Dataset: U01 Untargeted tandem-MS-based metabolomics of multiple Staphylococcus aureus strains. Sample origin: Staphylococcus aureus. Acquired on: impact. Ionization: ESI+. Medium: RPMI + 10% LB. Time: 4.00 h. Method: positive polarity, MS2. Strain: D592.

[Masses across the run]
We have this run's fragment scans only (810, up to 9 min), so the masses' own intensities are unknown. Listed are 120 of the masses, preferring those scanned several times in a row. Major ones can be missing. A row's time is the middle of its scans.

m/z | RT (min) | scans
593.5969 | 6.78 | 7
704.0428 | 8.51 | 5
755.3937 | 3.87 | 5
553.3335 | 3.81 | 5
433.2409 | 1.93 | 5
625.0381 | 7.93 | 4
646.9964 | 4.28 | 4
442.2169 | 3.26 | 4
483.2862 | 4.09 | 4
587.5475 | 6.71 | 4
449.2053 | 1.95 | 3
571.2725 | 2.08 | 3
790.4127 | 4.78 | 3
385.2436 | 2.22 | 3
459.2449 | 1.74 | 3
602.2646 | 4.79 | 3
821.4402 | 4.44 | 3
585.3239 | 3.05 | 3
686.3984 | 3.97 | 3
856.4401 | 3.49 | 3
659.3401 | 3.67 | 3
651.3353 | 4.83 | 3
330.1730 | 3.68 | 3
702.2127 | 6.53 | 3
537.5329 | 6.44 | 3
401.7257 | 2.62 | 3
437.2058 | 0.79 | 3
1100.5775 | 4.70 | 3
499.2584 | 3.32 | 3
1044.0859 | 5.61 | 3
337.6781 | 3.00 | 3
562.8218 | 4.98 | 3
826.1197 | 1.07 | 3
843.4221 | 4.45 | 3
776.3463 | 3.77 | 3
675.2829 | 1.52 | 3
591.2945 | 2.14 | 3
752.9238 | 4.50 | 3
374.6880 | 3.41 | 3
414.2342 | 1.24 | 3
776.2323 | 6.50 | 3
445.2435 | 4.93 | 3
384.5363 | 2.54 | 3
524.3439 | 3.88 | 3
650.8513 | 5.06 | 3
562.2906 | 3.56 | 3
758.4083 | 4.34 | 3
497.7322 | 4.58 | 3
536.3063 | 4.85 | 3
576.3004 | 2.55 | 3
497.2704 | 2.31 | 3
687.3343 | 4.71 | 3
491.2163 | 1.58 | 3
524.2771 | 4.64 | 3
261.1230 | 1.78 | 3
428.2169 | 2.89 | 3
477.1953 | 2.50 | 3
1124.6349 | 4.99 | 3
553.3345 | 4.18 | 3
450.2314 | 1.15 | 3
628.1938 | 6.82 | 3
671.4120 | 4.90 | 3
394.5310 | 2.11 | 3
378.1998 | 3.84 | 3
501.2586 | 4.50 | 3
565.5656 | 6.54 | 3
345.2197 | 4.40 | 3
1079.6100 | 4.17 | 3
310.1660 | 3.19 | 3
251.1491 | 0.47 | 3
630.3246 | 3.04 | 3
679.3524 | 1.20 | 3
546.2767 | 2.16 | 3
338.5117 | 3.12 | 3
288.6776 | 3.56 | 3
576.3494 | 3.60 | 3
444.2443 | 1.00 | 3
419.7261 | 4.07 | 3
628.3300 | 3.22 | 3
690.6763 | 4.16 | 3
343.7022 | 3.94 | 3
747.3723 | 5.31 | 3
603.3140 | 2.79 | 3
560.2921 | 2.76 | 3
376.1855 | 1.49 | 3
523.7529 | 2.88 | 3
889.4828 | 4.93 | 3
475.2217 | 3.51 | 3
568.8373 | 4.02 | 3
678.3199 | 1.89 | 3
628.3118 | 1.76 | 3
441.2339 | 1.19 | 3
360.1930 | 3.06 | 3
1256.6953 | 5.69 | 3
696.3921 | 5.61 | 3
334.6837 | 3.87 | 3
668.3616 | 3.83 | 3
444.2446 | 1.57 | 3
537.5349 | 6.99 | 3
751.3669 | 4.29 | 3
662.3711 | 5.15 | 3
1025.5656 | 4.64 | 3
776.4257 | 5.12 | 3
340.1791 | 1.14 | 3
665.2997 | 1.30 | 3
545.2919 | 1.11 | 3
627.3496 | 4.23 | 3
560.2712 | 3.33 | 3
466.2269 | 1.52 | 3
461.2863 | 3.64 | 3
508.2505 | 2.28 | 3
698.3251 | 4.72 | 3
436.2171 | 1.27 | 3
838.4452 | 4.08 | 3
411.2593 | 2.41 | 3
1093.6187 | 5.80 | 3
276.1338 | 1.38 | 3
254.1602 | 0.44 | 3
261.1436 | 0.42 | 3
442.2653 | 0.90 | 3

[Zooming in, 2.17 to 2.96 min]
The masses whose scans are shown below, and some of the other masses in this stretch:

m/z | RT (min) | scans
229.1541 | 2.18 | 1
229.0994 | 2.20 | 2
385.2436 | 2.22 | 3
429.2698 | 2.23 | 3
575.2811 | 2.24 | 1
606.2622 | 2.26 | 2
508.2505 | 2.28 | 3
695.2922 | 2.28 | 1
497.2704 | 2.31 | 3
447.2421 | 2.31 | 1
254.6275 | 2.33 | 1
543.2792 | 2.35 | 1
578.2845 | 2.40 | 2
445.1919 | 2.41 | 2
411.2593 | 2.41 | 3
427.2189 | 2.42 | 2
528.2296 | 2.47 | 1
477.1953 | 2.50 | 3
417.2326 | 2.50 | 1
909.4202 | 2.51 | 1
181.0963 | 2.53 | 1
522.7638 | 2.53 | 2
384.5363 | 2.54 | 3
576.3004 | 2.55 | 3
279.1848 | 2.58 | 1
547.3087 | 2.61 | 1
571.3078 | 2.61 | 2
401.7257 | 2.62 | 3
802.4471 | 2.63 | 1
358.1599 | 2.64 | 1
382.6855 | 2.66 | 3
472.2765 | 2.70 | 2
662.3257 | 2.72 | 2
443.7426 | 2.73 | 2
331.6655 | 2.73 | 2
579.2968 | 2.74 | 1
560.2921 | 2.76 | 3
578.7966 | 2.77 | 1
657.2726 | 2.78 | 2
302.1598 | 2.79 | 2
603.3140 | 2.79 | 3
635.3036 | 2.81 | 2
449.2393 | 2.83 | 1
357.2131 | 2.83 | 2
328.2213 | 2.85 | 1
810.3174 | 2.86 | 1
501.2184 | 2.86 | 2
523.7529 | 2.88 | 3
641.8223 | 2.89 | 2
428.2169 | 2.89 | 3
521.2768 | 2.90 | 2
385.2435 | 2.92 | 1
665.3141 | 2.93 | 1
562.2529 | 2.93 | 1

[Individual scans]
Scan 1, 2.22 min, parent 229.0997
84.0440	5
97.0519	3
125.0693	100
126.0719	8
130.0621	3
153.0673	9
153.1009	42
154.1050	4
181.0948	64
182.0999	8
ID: Precursor loses CH4S to 181.0948. [M+H]+ of C10H16N2O2S; a weak lead is cyclo(methionylpropyl), CSCCC1NC(=O)C2CCCN2C1=O or something close to it. Estimated probability 0.57.

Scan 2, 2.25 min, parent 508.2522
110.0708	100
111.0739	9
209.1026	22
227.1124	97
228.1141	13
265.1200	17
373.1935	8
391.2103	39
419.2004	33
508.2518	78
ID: Fragment formulas: 419.2004 C19H27N6O5+, 110.0708 C5H8N3+. Ion C22H34N7O7+, likely [M+H]+ of C22H33N7O7; structure open. Estimated probability 0.85. Class: Polypeptides.
Candidates for C22H33N7O7 [M+H]+, with the chance of each: CC(C)CC(NC(=O)CNC(=O)C1CCC(=O)N1)C(=O)NC(Cc1cnc[nH]1)C(=O)NC(C)C(=O)O (in silico): 0.12; CCC(C)C(NC(=O)CNC(=O)C1CCC(=O)N1)C(=O)NC(Cc1cnc[nH]1)C(=O)NC(C)C(=O)O (in silico): 0.07; not listed: 0.81

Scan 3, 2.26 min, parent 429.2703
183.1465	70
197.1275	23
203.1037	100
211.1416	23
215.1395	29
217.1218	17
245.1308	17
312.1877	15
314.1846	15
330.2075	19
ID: Best ion formula, uncertain: C20H37N4O6+. A better scan would help confirm this. Estimated probability 0.82.

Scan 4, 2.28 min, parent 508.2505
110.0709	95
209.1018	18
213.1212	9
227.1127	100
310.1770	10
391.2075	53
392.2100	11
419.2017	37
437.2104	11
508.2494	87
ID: Fragments: 391.2075 C18H27N6O4+, 227.1127 C9H15N4O3+, 110.0709 C5H8N3+. Ion C22H34N7O7+, likely [M+H]+ of C22H33N7O7; structure open. Estimated probability 0.87. Class: Polypeptides.
Candidates for C22H33N7O7 [M+H]+, with the chance of each: CC(C)CC(NC(=O)CNC(=O)C1CCC(=O)N1)C(=O)NC(Cc1cnc[nH]1)C(=O)NC(C)C(=O)O (in silico): 0.12; CCC(C)C(NC(=O)CNC(=O)C1CCC(=O)N1)C(=O)NC(Cc1cnc[nH]1)C(=O)NC(C)C(=O)O (in silico): 0.07; not listed: 0.81

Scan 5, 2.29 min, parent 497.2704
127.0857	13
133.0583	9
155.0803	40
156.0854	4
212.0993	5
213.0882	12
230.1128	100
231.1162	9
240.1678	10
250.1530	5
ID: Assigned product ions: 250.1530 C13H20N3O2+, 240.1678 C12H22N3O2+, 155.0803 C7H11N2O2+, 127.0857 C6H11N2O+. [M+H]+ of C22H36N6O7; a weak lead is CCC(C)C(NC(=O)C1CCCN1C(=O)CN)C(=O)N1CCCC1C(=O)NC(CC(N)=O)C(=O)O or something close to it. Estimated probability 0.52. Class: Polypeptides.

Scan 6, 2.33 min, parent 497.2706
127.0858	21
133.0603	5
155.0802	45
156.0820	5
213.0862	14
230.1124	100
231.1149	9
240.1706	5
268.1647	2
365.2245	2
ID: Assigned product ions: 230.1124 C9H16N3O4+, 155.0802 C7H11N2O2+, 133.0603 C4H9N2O3+, 127.0858 C6H11N2O+. [M+H]+ of C22H36N6O7; a weak lead is CCC(C)C(NC(=O)C1CCCN1C(=O)CN)C(=O)N1CCCC1C(=O)NC(CC(N)=O)C(=O)O or something close to it. Estimated probability 0.52. Class: Polypeptides.

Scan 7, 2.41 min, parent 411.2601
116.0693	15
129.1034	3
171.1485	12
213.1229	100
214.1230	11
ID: Assigned product ions: 213.1229 C10H17N2O3+, 171.1485 C9H19N2O+, 116.0693 C5H10NO2+. Likely CC(C)C(N)C(=O)NC(C(=O)N1CCCC1C(=O)N1CCCC1C(=O)O)C(C)C or a close isomer (C20H34N4O5, [M+H]+). Estimated probability 0.78. Class: Polypeptides.

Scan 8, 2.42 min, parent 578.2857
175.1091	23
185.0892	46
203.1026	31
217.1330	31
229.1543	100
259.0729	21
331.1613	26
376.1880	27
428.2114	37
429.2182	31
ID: Ion C24H44N5O9S+, likely [M+H]+ of C24H43N5O9S; structure open. Estimated probability 0.79.

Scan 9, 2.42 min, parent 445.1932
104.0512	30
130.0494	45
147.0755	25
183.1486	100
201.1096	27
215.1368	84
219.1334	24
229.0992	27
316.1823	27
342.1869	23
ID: Candidate ion formulas, none certain: C18H29N4O9+ 0.09.

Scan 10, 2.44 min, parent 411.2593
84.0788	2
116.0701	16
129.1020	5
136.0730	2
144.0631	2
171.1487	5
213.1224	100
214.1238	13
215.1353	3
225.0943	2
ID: Assigned ions: 213.1224 C10H17N2O3+, 171.1487 C9H19N2O+, 129.1020 C6H13N2O+, 116.0701 C5H10NO2+. Likely CC(C)C(N)C(=O)NC(C(=O)N1CCCC1C(=O)N1CCCC1C(=O)O)C(C)C or a close isomer (C20H34N4O5, [M+H]+). Estimated probability 0.75. Class: Polypeptides.

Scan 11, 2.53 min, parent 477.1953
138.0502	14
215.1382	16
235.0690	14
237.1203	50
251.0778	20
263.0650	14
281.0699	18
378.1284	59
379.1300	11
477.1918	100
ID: Ion C20H30N4NaO8+, likely [M+Na]+ of C20H30N4O8; structure open. A better scan would help confirm this. Estimated probability 0.91.
Candidates for C20H30N4O8 [M+Na]+, with the chance of each: CC(C)C(NC(=O)C1CCCN1C(=O)C(CCC(=O)O)NC(=O)C1CCC(=O)N1)C(=O)O (in silico): 0.20; not listed: 0.80

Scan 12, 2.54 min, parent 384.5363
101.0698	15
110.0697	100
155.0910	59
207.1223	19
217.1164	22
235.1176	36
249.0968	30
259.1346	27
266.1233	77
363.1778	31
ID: Low-mass fragments fit 101.0698 C4H9N2O+.

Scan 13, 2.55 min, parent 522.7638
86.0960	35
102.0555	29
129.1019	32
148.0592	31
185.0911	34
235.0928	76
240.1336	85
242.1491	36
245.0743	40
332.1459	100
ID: Low-mass fragments fit 86.0960 C5H12N+. Possible markers: 86.0960 (leucine or isoleucine immonium).

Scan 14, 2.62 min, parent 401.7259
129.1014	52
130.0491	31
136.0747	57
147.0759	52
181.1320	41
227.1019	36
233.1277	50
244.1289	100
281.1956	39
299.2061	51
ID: Low-mass fragments fit 130.0491 C5H8NO3+.

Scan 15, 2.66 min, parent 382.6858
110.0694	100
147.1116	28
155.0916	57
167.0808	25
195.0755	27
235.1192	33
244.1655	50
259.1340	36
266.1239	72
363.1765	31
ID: Not annotated.

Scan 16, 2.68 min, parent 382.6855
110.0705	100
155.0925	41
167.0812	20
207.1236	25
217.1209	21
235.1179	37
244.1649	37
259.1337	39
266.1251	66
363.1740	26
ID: Unknown.

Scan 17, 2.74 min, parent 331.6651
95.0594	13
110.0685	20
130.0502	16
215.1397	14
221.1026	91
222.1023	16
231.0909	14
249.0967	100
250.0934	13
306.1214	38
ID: Low-mass fragments fit 95.0594 C5H7N2+.

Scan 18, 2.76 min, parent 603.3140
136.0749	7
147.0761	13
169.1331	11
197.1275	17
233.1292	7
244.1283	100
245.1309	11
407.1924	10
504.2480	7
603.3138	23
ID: Peaks explained: 197.1275 C10H17N2O2+, 169.1331 C9H17N2O+, 147.0761 C5H11N2O3+. Likely CC(C)C(N)C(=O)N1CCCC1C(=O)NC(Cc1ccc(O)cc1)C(=O)N1CCCC1C(=O)NC(CCC(N)=O)C(=O)O or a close isomer (C29H42N6O8, [M+H]+). Estimated probability 0.78. Class: Polypeptides.

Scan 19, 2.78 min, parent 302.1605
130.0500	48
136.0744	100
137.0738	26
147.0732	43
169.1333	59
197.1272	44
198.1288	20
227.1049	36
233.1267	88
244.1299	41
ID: Low-mass fragments fit 169.1333 C9H17N2O+. Candidate ion formulas, none certain: C15H20N5O2+ 0.17.

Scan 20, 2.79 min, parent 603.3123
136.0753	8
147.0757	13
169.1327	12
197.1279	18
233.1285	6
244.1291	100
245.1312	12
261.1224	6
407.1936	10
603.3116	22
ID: Peaks explained: 197.1279 C10H17N2O2+, 147.0757 C5H11N2O3+. Likely CC(C)C(N)C(=O)N1CCCC1C(=O)NC(Cc1ccc(O)cc1)C(=O)N1CCCC1C(=O)NC(CCC(N)=O)C(=O)O or a close isomer (C29H42N6O8, [M+H]+). Estimated probability 0.78. Class: Polypeptides.

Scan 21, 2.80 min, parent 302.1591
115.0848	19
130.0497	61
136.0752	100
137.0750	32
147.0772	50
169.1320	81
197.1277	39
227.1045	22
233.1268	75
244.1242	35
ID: Low-mass fragments fit 115.0848 C5H11N2O+.

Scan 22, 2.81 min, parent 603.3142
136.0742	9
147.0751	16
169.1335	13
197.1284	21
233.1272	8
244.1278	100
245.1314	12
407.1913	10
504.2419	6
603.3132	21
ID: Fragment formulas: 244.1278 C10H18N3O4+, 197.1284 C10H17N2O2+. Likely CC(C)C(N)C(=O)N1CCCC1C(=O)NC(Cc1ccc(O)cc1)C(=O)N1CCCC1C(=O)NC(CCC(N)=O)C(=O)O or a close isomer (C29H42N6O8, [M+H]+). Estimated probability 0.78. Class: Polypeptides.

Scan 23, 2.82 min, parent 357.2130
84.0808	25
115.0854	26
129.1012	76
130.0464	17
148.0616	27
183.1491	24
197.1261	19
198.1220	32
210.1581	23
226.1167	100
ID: Peaks explained: 226.1167 C10H16N3O3+, 198.1220 C9H16N3O2+, 129.1012 C6H13N2O+. Ion C16H29N4O5+, likely [M+H]+ of C16H28N4O5; structure open. Estimated probability 0.88.
Candidates for C16H28N4O5 [M+H]+, with the chance of each: Pro-Gln-Ile, CCC(C)C(NC(=O)C(CCC(N)=O)NC(=O)C1CCCN1)C(=O)O: 0.16; not listed: 0.84

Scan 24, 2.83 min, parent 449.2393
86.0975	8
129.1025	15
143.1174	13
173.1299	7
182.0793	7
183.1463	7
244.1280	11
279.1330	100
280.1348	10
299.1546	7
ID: Ion C22H33N4O6+, likely [M+H]+ of C22H32N4O6; structure open. Estimated probability 0.91. Class: Polypeptides. A better scan would help confirm this.
Candidates for C22H32N4O6 [M+H]+, with the chance of each: CCC(C)C(NC(=O)CN)C(=O)N1CCCC1C(=O)NC(Cc1ccc(O)cc1)C(=O)O (in silico): 0.10; not listed: 0.90

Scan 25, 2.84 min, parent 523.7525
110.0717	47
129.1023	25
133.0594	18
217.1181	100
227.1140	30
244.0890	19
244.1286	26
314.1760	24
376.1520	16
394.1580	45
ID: Low-mass fragments fit 129.1023 C6H13N2O+.

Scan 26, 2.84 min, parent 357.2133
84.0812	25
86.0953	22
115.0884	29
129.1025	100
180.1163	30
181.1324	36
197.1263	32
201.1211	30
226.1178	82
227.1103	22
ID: Assigned product ions: 226.1178 C10H16N3O3+, 201.1211 C9H17N2O3+, 197.1263 C10H17N2O2+, 181.1324 C10H17N2O+. Best ion formula, uncertain: C16H29N4O5+. Estimated probability 0.57.
Candidates for C16H30N4O6 [M+H-H2O]+, with the chance of each: Lys-Asp-Ile, CCC(C)C(NC(=O)C(CC(=O)O)NC(=O)C(N)CCCCN)C(=O)O: 0.15; Asp-Lys-Leu, CC(C)CC(NC(=O)C(CCCCN)NC(=O)C(N)CC(=O)O)C(=O)O: 0.04; not listed: 0.81

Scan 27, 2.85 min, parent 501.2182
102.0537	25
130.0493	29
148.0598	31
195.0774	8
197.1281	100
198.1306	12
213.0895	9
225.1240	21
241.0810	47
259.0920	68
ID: Ion C21H33N4O10+, likely [M+H]+ of C21H32N4O10; structure open. Estimated probability 0.89. Class: Polypeptides.
Candidates for C21H32N4O10 [M+H]+, with the chance of each: CC(C)CC(NC(=O)C1CCC(=O)N1)C(=O)NC(CCC(=O)O)C(=O)NC(CCC(=O)O)C(=O)O (in silico): 0.08; CCC(C)C(NC(=O)C1CCC(=O)N1)C(=O)NC(CCC(=O)O)C(=O)NC(CCC(=O)O)C(=O)O (in silico): 0.07; not listed: 0.85

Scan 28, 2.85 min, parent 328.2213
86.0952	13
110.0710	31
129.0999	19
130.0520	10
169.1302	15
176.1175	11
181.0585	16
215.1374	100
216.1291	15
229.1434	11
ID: Assigned product ions: 215.1374 C10H19N2O3+, 110.0710 C5H8N3+. Ion C16H30N3O4+, likely [M+H]+ of C16H29N3O4; structure open. Estimated probability 0.75.
Candidates for C16H29N3O4 [M+H]+, with the chance of each: Ile-Pro-Val, CCC(C)C(N)C(=O)N1CCCC1C(=O)NC(C(=O)O)C(C)C: 0.38; Leu-Pro-Val, CC(C)CC(N)C(=O)N1CCCC1C(=O)NC(C(=O)O)C(C)C: 0.05; not listed: 0.57

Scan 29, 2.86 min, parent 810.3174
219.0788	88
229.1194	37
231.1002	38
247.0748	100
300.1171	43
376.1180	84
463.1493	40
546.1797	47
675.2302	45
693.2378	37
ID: Best ion formula, uncertain: C31H52N7O16S+. Estimated probability 0.66.
Candidates for C31H51N7O16S [M+H]+, with the chance of each: CSCCC(NC(=O)C(N)CC(=O)O)C(=O)NC(CCC(=O)O)C(=O)NC(CO)C(=O)NC(C(=O)NC(CCC(=O)O)C(=O)NC(C(=O)O)C(C)C)C(C)O (in silico): 0.12; not listed: 0.88

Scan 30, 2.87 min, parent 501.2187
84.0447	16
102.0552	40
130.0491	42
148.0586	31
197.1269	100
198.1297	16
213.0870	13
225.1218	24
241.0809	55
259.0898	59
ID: Fragment formulas: 259.0898 C10H15N2O6+, 241.0809 C10H13N2O5+, 197.1269 C10H17N2O2+, 148.0586 C5H10NO4+, 130.0491 C5H8NO3+, 102.0552 C4H8NO2+. Ion C21H33N4O10+, likely [M+H]+ of C21H32N4O10; structure open. Estimated probability 0.89. Class: Polypeptides.
Candidates for C21H32N4O10 [M+H]+, with the chance of each: CC(C)CC(NC(=O)C1CCC(=O)N1)C(=O)NC(CCC(=O)O)C(=O)NC(CCC(=O)O)C(=O)O (in silico): 0.08; CCC(C)C(NC(=O)C1CCC(=O)N1)C(=O)NC(CCC(=O)O)C(=O)NC(CCC(=O)O)C(=O)O (in silico): 0.07; not listed: 0.85

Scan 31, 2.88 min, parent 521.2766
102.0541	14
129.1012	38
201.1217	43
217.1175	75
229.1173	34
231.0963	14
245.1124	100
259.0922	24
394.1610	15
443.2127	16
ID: Low-mass fragments fit 102.0541 C4H8NO2+.

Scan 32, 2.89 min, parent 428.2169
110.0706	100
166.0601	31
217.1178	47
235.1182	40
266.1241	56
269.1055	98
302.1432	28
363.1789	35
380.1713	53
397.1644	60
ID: Unassigned.

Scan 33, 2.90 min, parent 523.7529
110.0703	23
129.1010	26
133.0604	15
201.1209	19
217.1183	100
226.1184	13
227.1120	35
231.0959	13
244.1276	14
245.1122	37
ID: Not annotated.

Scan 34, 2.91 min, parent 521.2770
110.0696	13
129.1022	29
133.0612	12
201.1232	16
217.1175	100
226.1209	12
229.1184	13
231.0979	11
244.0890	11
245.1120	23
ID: Low-mass fragments fit 129.1022 C6H13N2O+.

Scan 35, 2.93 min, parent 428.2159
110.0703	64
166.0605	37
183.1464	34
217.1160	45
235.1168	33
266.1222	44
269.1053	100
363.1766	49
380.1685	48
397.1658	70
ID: Unknown.

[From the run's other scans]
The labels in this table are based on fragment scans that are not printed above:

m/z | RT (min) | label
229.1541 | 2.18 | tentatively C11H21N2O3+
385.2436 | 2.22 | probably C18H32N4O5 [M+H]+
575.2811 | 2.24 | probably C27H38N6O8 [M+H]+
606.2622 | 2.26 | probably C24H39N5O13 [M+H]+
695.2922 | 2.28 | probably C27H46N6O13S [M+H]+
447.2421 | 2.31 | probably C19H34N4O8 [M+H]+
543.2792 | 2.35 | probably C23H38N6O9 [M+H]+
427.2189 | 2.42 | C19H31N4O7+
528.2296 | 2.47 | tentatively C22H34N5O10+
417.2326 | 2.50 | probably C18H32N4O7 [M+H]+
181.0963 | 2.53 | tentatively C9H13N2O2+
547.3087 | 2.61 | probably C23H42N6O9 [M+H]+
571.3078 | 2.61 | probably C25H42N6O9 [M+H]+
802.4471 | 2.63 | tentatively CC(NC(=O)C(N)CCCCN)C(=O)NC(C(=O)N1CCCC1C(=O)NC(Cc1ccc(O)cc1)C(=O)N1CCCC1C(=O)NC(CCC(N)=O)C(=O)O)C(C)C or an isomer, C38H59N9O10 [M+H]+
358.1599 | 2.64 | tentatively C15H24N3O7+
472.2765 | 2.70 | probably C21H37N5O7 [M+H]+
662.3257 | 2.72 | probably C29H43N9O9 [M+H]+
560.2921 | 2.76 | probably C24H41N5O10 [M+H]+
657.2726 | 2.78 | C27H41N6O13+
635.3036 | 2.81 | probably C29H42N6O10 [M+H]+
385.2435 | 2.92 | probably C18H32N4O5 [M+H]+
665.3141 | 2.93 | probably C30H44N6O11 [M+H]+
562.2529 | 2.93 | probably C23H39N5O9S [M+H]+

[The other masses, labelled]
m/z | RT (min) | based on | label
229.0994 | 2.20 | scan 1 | tentatively cyclo(methionylpropyl) or an isomer, C10H16N2O2S [M+H]+
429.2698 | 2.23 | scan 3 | tentatively C20H37N4O6+
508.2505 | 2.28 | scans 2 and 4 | probably C22H33N7O7 [M+H]+
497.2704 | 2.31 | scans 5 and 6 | tentatively CCC(C)C(NC(=O)C1CCCN1C(=O)CN)C(=O)N1CCCC1C(=O)NC(CC(N)=O)C(=O)O or an isomer, C22H36N6O7 [M+H]+
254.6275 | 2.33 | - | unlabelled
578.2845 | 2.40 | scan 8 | probably C24H43N5O9S [M+H]+
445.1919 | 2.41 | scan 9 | unlabelled
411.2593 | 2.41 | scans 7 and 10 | likely CC(C)C(N)C(=O)NC(C(=O)N1CCCC1C(=O)N1CCCC1C(=O)O)C(C)C or an isomer, C20H34N4O5 [M+H]+
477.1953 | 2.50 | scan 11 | probably C20H30N4O8 [M+Na]+
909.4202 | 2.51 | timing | probably [2M+H]+ of the molecule that gives 477.1953 (C20H30N4O8)
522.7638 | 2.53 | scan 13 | unlabelled
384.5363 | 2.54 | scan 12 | unlabelled
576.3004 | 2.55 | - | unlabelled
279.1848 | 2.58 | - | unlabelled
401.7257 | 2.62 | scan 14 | unlabelled
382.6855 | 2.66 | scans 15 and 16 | unlabelled
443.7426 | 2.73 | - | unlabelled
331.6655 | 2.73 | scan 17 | unlabelled
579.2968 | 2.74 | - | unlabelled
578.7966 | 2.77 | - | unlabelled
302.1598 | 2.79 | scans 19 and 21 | unlabelled
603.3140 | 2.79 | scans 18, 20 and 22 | likely CC(C)C(N)C(=O)N1CCCC1C(=O)NC(Cc1ccc(O)cc1)C(=O)N1CCCC1C(=O)NC(CCC(N)=O)C(=O)O or an isomer, C29H42N6O8 [M+H]+
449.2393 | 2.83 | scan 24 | probably C22H32N4O6 [M+H]+
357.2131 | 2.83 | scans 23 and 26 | probably C16H28N4O5 [M+H]+
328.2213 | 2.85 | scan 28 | probably C16H29N3O4 [M+H]+
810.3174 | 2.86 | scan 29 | tentatively C31H52N7O16S+
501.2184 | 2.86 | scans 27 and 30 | probably C21H32N4O10 [M+H]+
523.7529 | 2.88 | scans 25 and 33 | unlabelled
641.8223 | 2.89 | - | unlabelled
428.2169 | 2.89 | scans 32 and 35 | unlabelled
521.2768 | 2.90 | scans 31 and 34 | unlabelled

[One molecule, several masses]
- At 2.50 min, 2 masses probably come from one molecule, C20H30N4O8: 477.1953 [M+Na]+ and 909.4202 [2M+H]+.